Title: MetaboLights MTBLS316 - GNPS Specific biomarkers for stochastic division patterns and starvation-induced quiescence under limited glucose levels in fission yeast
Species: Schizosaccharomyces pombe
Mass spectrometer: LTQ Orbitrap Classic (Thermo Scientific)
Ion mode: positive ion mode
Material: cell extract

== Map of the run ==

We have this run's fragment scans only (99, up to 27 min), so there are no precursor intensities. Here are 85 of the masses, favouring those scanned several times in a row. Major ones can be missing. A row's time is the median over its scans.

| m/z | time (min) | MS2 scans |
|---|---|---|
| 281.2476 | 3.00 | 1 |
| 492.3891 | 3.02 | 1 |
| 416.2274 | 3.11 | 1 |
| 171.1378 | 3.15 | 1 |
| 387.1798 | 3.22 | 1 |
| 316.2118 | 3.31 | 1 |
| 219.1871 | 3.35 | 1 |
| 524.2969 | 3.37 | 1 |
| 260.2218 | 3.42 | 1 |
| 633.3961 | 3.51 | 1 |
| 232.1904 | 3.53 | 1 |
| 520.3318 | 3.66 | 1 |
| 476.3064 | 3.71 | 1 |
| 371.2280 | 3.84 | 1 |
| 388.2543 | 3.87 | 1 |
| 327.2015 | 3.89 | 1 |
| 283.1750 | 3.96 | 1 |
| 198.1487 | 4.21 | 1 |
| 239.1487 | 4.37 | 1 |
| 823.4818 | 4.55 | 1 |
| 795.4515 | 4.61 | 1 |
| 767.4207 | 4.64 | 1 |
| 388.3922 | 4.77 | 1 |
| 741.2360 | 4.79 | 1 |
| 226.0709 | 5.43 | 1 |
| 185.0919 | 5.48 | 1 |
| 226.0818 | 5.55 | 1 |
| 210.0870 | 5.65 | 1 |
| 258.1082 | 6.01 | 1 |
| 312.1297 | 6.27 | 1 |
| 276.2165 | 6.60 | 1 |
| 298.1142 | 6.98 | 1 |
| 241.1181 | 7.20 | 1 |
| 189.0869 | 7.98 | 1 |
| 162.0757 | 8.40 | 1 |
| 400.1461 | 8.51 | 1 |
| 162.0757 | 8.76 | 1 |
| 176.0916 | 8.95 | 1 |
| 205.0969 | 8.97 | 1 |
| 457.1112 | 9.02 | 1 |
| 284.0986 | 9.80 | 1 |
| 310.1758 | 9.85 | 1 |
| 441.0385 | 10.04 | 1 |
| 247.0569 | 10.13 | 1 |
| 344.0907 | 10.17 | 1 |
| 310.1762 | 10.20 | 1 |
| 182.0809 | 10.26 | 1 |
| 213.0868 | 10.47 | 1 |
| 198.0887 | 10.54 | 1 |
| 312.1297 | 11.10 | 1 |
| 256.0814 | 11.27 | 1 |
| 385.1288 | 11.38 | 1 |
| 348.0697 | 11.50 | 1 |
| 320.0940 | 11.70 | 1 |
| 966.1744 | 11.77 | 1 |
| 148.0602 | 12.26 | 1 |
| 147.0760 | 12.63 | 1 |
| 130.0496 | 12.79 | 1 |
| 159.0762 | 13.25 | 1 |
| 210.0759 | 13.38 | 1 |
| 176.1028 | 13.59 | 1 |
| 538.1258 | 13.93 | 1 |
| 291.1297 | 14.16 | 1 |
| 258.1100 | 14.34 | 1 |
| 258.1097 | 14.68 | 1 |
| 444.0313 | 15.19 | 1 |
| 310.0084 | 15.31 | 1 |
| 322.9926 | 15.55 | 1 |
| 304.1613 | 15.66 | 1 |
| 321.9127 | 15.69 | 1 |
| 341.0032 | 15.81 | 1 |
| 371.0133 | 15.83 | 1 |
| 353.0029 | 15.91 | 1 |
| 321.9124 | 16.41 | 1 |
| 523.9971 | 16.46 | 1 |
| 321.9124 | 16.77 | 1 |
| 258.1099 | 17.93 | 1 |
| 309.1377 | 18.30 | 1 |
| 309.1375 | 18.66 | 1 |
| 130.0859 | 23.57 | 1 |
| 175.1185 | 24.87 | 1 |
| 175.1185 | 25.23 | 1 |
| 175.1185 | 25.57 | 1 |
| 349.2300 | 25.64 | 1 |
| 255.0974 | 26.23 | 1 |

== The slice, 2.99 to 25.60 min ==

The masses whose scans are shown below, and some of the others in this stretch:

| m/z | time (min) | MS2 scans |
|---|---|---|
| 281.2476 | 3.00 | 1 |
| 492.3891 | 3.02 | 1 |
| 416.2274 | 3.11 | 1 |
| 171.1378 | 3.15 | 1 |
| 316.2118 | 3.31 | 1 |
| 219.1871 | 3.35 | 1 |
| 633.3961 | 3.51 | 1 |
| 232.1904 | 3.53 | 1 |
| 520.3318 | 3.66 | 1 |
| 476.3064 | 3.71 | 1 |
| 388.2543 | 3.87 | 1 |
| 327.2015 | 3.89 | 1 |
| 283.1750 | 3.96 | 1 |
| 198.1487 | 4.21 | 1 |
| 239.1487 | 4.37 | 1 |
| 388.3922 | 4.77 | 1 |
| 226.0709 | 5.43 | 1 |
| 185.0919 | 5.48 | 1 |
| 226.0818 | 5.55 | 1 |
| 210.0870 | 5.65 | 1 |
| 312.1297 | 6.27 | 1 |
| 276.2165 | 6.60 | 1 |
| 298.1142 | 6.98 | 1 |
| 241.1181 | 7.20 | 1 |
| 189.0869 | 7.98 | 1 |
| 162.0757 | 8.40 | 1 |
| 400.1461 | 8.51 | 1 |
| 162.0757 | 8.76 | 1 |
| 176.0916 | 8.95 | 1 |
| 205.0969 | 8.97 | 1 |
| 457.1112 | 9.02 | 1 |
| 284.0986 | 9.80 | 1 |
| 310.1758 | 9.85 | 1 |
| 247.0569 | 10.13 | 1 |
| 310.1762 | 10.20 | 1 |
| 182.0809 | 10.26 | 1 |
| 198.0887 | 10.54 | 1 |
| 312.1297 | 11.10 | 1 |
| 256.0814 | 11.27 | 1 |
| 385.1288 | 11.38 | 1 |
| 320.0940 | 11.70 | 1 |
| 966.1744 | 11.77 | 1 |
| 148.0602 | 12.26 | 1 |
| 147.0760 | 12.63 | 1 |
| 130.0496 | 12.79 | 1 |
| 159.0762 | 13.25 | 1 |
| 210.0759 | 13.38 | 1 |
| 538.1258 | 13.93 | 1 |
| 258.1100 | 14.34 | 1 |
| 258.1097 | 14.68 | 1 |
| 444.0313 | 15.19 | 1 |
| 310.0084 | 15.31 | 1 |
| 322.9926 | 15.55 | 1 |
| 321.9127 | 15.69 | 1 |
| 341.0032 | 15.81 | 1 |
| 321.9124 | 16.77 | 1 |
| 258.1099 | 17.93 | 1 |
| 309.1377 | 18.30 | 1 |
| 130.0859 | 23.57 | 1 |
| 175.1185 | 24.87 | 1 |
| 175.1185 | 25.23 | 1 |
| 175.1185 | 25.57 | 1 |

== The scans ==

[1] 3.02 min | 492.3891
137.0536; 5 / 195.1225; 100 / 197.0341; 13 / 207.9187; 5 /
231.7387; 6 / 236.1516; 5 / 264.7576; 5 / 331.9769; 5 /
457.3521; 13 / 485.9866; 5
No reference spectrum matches. Candidate ion formulas, none certain: C26H54NO7+, score 0.21. Precursor loses H2O + NH3 to 457.3521.

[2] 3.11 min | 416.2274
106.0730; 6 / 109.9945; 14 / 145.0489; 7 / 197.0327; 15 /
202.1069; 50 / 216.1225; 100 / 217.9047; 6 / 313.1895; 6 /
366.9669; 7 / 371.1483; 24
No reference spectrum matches. Formula: undetermined.

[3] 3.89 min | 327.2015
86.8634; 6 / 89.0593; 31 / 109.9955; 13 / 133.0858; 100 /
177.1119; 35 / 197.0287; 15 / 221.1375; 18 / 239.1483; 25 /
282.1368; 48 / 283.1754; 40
heptaethylene glycol, OCCOCCOCCOCCOCCOCCOCCO; C14H30O8, [M+H]+. No standard was run. Estimated probability 0.92. Class: Organooxygen compounds.
Ranked candidates for C14H30O8 [M+H]+:
heptaethylene glycol, OCCOCCOCCOCCOCCOCCOCCO: 0.92
not listed: 0.08
Peak formulas, by exact mass:
283.1754 = C12H27O7+ loss of C2H4O
239.1483 = C10H23O6+ from *OCCOCCOCCOCCOCCO
221.1375 = C10H21O5+ from *CCOCCOCCOCCOCCO
177.1119 = C8H17O4+ from *CCOCCOCCOCCO
133.0858 = C6H13O3+ from *CCOCCOCCO
89.0593 = C4H9O2+ from *CCOCCO

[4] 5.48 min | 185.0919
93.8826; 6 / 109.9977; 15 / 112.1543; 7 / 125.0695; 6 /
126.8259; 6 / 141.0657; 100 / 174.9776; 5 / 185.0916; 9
Likely formula C8H12N2O3 ([M+H]+, ion C8H13N2O3+). Estimated probability 0.91.
Peak formulas, by exact mass:
185.0916 = C8H13N2O3+ (precursor)
141.0657 = C6H9N2O2+ loss of C2H4O
125.0695 = C6H9N2O+ loss of C2H4O2

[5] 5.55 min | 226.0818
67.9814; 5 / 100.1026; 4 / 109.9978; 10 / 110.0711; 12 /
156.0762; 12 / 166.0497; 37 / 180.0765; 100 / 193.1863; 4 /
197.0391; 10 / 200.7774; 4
Likely formula C9H11N3O4 ([M+H]+, ion C9H12N3O4+). Estimated probability 0.98. Class: Carboxylic acids and derivatives.
Ranked candidates for C9H11N3O4 [M+H]+:
3-(1H-imidazol-5-yl)-2-(2-oxopropanoylamino)propanoic acid, CC(=O)C(=O)NC(Cc1cnc[nH]1)C(=O)O (in silico): 0.12
O=CCC(=O)NC(Cc1cnc[nH]1)C(=O)O (in silico): 0.05
not listed: 0.83
Peak formulas, by exact mass:
180.0765 = C8H10N3O2+ loss of CH2O2
166.0497 = C8H8NO3+ loss of CH4N2O
156.0762 = C6H10N3O2+ loss of C3H2O2
110.0711 = C5H8N3+ loss of C4H4O4
109.9978 = C3N3O2+ loss of C6H12O2

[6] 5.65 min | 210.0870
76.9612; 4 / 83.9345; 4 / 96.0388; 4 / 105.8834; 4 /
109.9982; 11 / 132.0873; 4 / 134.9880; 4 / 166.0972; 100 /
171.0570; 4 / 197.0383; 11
Best ion formula, uncertain: C9H12N3O3+. Estimated probability 0.64.
Peak formulas, by exact mass:
166.0972 = C8H12N3O+ loss of CO2
109.9982 = C3N3O2+ loss of C6H12O

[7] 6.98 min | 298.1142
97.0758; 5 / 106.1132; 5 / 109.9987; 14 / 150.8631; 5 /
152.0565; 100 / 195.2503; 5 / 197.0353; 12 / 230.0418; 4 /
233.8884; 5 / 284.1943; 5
The ion is C11H16N5O5+. Estimated probability 0.94.
Peak formulas, by exact mass:
152.0565 = C5H6N5O+ loss of C6H10O4
109.9987 = C3N3O2+ loss of C8H16N2O3
97.0758 = C5H9N2+

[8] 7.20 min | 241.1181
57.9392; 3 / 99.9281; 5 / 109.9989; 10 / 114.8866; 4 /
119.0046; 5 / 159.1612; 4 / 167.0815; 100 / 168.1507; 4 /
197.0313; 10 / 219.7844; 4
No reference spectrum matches. Candidate ion formulas, none certain: C11H17N2O4+, score 0.16.

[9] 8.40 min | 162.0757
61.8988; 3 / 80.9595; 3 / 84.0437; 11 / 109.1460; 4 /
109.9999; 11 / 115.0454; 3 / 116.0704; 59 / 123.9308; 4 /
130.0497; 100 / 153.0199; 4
Likely formula C6H11NO4 ([M+H]+, ion C6H12NO4+). Estimated probability 0.99. Class: Carboxylic acids and derivatives.
Ranked candidates for C6H11NO4 [M+H]+:
Glutamic acid gamma methyl ester, COC(=O)CCC(N)C(=O)O: 0.32
not listed: 0.68
Peak formulas, by exact mass:
130.0497 = C5H8NO3+ loss of CH4O
116.0704 = C5H10NO2+ loss of CH2O2
84.0437 = C4H6NO+ loss of C2H6O3

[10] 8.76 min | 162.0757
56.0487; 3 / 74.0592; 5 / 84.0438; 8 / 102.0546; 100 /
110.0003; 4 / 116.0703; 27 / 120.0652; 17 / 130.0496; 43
Likely formula C6H11NO4 ([M+H]+, ion C6H12NO4+). Estimated probability 0.99. Class: Carboxylic acids and derivatives.
Peak formulas, by exact mass:
130.0496 = C5H8NO3+ loss of CH4O
120.0652 = C4H10NO3+ loss of C2H2O
116.0703 = C5H10NO2+ loss of CH2O2
102.0546 = C4H8NO2+ loss of C2H4O2
84.0438 = C4H6NO+ loss of C2H6O3
74.0592 = C3H8NO+ loss of C3H4O3

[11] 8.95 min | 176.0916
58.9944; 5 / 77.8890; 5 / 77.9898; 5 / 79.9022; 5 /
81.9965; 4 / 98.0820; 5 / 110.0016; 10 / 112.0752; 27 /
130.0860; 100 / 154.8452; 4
Likely formula C7H13NO4 ([M+H]+, ion C7H14NO4+). Estimated probability 0.98. Class: Carboxylic acids and derivatives.
Peak formulas, by exact mass:
130.0860 = C6H12NO2+ loss of CH2O2
112.0752 = C6H10NO+ loss of CH2O2 + H2O

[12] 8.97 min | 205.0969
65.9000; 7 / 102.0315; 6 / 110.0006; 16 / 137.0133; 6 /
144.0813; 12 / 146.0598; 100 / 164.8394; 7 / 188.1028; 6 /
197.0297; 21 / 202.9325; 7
Likely formula C11H12N2O2 ([M+H]+, ion C11H13N2O2+). Estimated probability 0.95.
Ranked candidates for C11H12N2O2 [M+H]+:
Tryptophan, NC(Cc1c[nH]c2ccccc12)C(=O)O: 0.33
not listed: 0.67
Peak formulas, by exact mass:
146.0598 = C9H8NO+ loss of C2H5NO
144.0813 = C10H10N+ loss of CH3NO2

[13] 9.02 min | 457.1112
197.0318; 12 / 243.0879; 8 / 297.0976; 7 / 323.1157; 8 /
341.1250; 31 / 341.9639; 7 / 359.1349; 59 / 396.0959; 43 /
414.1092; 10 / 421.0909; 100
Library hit: flavin mononucleotide; C17H21N4O9P; [M+H]+; O(CC(O)C(O)C(O)Cn1c2nc(=O)[nH]c(=O)c-2nc2cc(C)c(C)cc21)P(=O)(O)O. Class: Nucleosides, nucleotides, and analogues > Flavin nucleotides.
Peak formulas, by exact mass:
421.0909 = C17H18N4O7P+ loss of 2 H2O
396.0959 = C16H19N3O7P+ loss of CH3NO2
359.1349 = C17H19N4O5+ loss of H3PO4
341.1250 = C15H22N2O5P+ loss of C2N2O4
323.1157 = C15H20N2O4P+ loss of C2H2N2O5

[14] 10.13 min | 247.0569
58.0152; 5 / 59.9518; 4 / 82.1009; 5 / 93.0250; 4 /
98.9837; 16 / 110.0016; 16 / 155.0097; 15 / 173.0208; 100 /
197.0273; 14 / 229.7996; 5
Likely formula C6H15O8P ([M+H]+, ion C6H16O8P+). Estimated probability 0.92.
Ranked candidates for C6H15O8P [M+H]+:
glycero-3-phospho-(1'-glycerol), O=P(O)(OCC(O)CO)OCC(O)CO: 0.46
bis(1,3-dihydroxypropan-2-yl) hydrogen phosphate, O=P(O)(OC(CO)CO)OC(CO)CO: 0.04
O=P(O)(OCC(O)CO)OC(CO)CO: 0.04
not listed: 0.46
Peak formulas, by exact mass:
173.0208 = C3H10O6P+ loss of C3H6O2
155.0097 = C3H8O5P+ loss of C3H8O3
98.9837 = H4O4P+ loss of C6H12O4

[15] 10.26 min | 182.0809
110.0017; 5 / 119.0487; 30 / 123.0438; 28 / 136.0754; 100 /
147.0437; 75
Tyrosine, NC(Cc1ccc(O)cc1)C(=O)O; C9H11NO3, [M+H]+. No standard was run. Estimated probability 0.93. Class: Carboxylic acids and derivatives.
Ranked candidates for C9H11NO3 [M+H]+:
Tyrosine, NC(Cc1ccc(O)cc1)C(=O)O: 0.93
not listed: 0.07
Peak formulas, by exact mass:
147.0437 = C9H7O2+ loss of H2O + NH3
136.0754 = C8H10NO+ tyrosine immonium
123.0438 = C7H7O2+ loss of C2H5NO
119.0487 = C8H7O+ loss of CH5NO2

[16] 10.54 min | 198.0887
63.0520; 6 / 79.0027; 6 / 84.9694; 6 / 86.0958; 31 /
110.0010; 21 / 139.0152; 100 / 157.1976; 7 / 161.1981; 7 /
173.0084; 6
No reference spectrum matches. Candidate ion formulas, none certain: C6H17NO4P+, score 0.25. Precursor loses C3H9N to 139.0152. Fragments with one fitting formula: 86.0958 C5H12N+.

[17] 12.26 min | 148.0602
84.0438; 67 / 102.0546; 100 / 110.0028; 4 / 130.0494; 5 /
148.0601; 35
glutamic acid, NC(CCC(=O)O)C(=O)O; C5H9NO4, [M+H]+. No standard was run. Estimated probability 0.90. Class: Carboxylic acids and derivatives.
Ranked candidates for C5H9NO4 [M+H]+:
glutamic acid, NC(CCC(=O)O)C(=O)O: 0.90
not listed: 0.10
Peak formulas, by exact mass:
148.0601 = C5H10NO4+ (precursor)
130.0494 = C5H8NO3+ loss of H2O
102.0546 = C4H8NO2+ loss of CH2O2
84.0438 = C4H6NO+ loss of CH2O2 + H2O

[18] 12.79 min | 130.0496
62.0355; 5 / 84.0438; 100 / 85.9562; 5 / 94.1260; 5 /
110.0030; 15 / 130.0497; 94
Likely formula C5H7NO3 ([M+H]+, ion C5H8NO3+). Estimated probability 0.92.
Ranked candidates for C5H7NO3 [M+H]+:
Pyroglutamic acid, O=C1CCC(C(=O)O)N1: 0.27
not listed: 0.73
Peak formulas, by exact mass:
130.0497 = C5H8NO3+ (precursor)
84.0438 = C4H6NO+ loss of CH2O2

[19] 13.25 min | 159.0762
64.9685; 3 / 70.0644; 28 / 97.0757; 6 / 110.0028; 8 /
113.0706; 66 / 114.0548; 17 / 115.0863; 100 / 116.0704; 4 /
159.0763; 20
Likely formula C6H10N2O3 ([M+H]+, ion C6H11N2O3+). Estimated probability 0.88. Class: Carboxylic acids and derivatives.
Ranked candidates for C6H10N2O3 [M+H]+:
3-amino-2-oxopiperidine-1-carboxylic acid, NC1CCCN(C(=O)O)C1=O: 0.09
2-oxo-1,3-diazepane-4-carboxylic acid, O=C1NCCCC(C(=O)O)N1: 0.05
not listed: 0.86
Peak formulas, by exact mass:
159.0763 = C6H11N2O3+ (precursor)
115.0863 = C5H11N2O+ loss of CO2
114.0548 = C5H8NO2+ loss of CH3NO
113.0706 = C5H9N2O+ loss of CH2O2
97.0757 = C5H9N2+ loss of CH2O3
70.0644 = C4H8N+ loss of C2H3NO3

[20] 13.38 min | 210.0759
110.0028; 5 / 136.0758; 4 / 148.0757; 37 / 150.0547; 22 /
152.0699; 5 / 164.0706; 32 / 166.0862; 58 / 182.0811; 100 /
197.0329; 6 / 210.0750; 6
Likely formula C10H11NO4 ([M+H]+, ion C10H12NO4+). Estimated probability 0.92.
Peak formulas, by exact mass:
210.0750 = C10H12NO4+ (precursor)
182.0811 = C9H12NO3+ loss of CO
166.0862 = C9H12NO2+ loss of CO2
164.0706 = C9H10NO2+ loss of CH2O2
152.0699 = C8H10NO2+ loss of C2H2O2
150.0547 = C8H8NO2+ loss of C2H4O2
148.0757 = C9H10NO+ loss of CH2O3

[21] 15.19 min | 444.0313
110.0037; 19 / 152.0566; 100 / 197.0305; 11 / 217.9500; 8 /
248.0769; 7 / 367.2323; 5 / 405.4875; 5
Likely formula C10H15N5O11P2 ([M+H]+, ion C10H16N5O11P2+). Estimated probability 0.94.
Peak formulas, by exact mass:
217.9500 = C4H2N3O4P2+
152.0566 = C5H6N5O+

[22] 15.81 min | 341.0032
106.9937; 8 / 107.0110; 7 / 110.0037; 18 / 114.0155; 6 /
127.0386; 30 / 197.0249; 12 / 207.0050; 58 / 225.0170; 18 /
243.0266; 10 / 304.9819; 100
Likely formula C6H14O12P2 ([M+H]+, ion C6H15O12P2+). Estimated probability 0.96. Class: Organooxygen compounds.
Ranked candidates for C6H14O12P2 [M+H]+:
Fosfructose, O=P(O)(O)OCC1OC(O)(COP(=O)(O)O)C(O)C1O: 0.37
1,6-di-O-phosphono-fructose, O=C(COP(=O)(O)O)C(O)C(O)C(O)COP(=O)(O)O: 0.14
O=P(O)(O)OCC1OC(O)C(O)C(OP(=O)(O)O)C1O: 0.09
glucose 1,6-bisphosphate, O=CC(OP(=O)(O)O)C(O)C(O)C(O)COP(=O)(O)O: 0.08
O=P(O)(O)OCC1OC(O)(CO)C(OP(=O)(O)O)C1O: 0.06
not listed: 0.26
Peak formulas, by exact mass:
304.9819 = C6H11O10P2+ loss of 2 H2O
243.0266 = C6H12O8P+ loss of H3PO4
127.0386 = C6H7O3+

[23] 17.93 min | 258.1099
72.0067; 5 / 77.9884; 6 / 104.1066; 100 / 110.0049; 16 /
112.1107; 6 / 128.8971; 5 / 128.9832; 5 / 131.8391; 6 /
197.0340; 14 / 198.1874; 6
Best ion formula, uncertain: C8H21NO6P+. Estimated probability 0.72. Class: Glycerophospholipids.
Peak formulas, by exact mass:
112.1107 = C7H14N+
104.1066 = C5H14NO+ loss of C3H7O5P
72.0067 = C2H2NO2+

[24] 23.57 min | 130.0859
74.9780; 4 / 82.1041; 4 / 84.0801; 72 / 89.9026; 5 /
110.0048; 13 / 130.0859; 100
Likely formula C6H11NO2 ([M+H]+, ion C6H12NO2+). Estimated probability 0.96.
Ranked candidates for C6H11NO2 [M+H]+:
Pipecolic acid, O=C(O)C1CCCCN1: 0.11
cycloleucine, NC1(C(=O)O)CCCC1: 0.03
not listed: 0.86
Peak formulas, by exact mass:
130.0859 = C6H12NO2+ (precursor)
84.0801 = C5H10N+ loss of CH2O2

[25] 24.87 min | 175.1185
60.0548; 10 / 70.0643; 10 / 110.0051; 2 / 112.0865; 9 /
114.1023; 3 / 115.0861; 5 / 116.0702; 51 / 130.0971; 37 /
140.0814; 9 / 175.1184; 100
Neutral formula C6H14N4O2 ([M+H]+); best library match Arginine, SMILES N=C(N)NCCCC(N)C(=O)O. Belongs to Carboxylic acids and derivatives.
Peak formulas, by exact mass:
175.1184 = C6H15N4O2+ (precursor)
130.0971 = C5H12N3O+ loss of CH3NO
116.0702 = C5H10NO2+ from *CCCC(N)C(=O)O
112.0865 = C5H10N3+ loss of CH5NO2
70.0643 = C4H8N+ loss of C2H7N3O2

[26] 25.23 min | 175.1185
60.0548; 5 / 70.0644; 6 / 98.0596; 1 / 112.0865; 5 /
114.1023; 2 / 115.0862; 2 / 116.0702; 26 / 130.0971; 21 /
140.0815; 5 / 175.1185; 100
[M+H]+ of Arginine (C6H14N4O2); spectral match. N=C(N)NCCCC(N)C(=O)O. (Organic acids and derivatives / Carboxylic acids and derivatives).
Peak formulas, by exact mass:
175.1185 = C6H15N4O2+ (precursor)
130.0971 = C5H12N3O+ loss of CH3NO
116.0702 = C5H10NO2+ from *CCCC(N)C(=O)O
112.0865 = C5H10N3+ loss of CH5NO2
70.0644 = C4H8N+ loss of C2H7N3O2

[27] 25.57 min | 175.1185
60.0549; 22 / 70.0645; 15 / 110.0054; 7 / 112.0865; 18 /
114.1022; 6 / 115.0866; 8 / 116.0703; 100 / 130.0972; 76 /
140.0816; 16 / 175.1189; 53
Tentative: Arginine (C6H14N4O2, [M+H]+), N=C(N)NCCCC(N)C(=O)O, or a close isomer. (Organic acids and derivatives / Carboxylic acids and derivatives).
Peak formulas, by exact mass:
175.1189 = C6H15N4O2+ (precursor)
130.0972 = C5H12N3O+ loss of CH3NO
116.0703 = C5H10NO2+ loss of CH5N3
112.0865 = C5H10N3+ loss of CH5NO2
70.0645 = C4H8N+ loss of C2H7N3O2

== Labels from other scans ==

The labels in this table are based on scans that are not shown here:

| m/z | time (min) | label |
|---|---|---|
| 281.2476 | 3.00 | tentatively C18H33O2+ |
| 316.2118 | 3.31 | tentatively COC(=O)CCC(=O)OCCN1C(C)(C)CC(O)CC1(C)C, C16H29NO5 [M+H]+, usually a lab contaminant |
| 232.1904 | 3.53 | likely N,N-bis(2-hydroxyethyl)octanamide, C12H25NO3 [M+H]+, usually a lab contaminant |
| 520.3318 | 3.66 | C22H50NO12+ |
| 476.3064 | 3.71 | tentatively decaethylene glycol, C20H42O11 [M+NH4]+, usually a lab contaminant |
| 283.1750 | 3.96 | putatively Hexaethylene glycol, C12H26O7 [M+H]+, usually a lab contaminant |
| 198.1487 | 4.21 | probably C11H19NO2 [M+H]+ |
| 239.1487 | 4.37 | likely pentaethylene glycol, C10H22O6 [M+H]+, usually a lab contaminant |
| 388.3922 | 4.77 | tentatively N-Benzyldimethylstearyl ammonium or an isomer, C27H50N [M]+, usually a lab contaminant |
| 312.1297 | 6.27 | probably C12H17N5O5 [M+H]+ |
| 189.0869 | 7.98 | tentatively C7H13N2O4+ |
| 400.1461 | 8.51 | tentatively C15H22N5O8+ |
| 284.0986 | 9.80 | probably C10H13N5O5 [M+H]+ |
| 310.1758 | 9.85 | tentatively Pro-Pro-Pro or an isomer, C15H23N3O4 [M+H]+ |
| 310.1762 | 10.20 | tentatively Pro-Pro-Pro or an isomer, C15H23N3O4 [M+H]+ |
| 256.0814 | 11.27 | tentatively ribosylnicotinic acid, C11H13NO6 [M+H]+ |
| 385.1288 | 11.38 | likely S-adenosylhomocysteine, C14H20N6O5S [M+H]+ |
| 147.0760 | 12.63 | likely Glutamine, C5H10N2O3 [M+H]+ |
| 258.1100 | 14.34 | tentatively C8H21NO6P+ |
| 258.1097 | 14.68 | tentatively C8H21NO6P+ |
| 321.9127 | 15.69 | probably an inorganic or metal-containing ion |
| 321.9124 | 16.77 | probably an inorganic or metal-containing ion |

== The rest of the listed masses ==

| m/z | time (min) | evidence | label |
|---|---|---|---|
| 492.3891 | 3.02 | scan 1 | not assigned |
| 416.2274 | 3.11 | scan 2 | not assigned |
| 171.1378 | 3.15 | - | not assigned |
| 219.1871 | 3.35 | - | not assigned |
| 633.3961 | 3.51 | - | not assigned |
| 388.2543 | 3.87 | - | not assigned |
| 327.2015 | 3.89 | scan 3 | heptaethylene glycol, C14H30O8 [M+H]+, usually a lab contaminant |
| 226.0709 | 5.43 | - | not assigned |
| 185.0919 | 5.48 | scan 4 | probably C8H12N2O3 [M+H]+ |
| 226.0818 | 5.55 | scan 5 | probably C9H11N3O4 [M+H]+ |
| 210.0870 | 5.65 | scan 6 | tentatively C9H12N3O3+ |
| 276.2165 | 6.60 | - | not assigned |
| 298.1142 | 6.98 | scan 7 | C11H16N5O5+ |
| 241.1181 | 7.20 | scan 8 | not assigned |
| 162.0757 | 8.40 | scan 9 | probably C6H11NO4 [M+H]+ |
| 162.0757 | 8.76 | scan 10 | probably C6H11NO4 [M+H]+ |
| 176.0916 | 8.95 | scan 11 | probably C7H13NO4 [M+H]+ |
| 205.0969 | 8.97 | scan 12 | probably C11H12N2O2 [M+H]+ |
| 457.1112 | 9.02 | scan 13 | putatively flavin mononucleotide, C17H21N4O9P [M+H]+ |
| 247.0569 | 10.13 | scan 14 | probably C6H15O8P [M+H]+ |
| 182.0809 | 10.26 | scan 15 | Tyrosine, C9H11NO3 [M+H]+ |
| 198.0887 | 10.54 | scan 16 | not assigned |
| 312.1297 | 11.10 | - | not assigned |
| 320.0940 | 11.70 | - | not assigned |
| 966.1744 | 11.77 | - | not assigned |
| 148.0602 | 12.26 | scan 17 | glutamic acid, C5H9NO4 [M+H]+ |
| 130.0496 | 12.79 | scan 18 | probably C5H7NO3 [M+H]+ |
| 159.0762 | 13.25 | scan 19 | probably C6H10N2O3 [M+H]+ |
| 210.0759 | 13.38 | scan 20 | probably C10H11NO4 [M+H]+ |
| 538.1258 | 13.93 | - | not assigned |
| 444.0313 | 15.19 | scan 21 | probably C10H15N5O11P2 [M+H]+ |
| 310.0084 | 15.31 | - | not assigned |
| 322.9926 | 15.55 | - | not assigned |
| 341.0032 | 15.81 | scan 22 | probably C6H14O12P2 [M+H]+ |
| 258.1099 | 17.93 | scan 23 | tentatively C8H21NO6P+ |
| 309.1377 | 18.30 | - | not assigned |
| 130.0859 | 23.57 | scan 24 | probably C6H11NO2 [M+H]+ |
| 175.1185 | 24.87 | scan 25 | putatively Arginine, C6H14N4O2 [M+H]+ |
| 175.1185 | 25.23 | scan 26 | putatively Arginine, C6H14N4O2 [M+H]+ |
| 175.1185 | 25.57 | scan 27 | tentatively Arginine or an isomer, C6H14N4O2 [M+H]+ |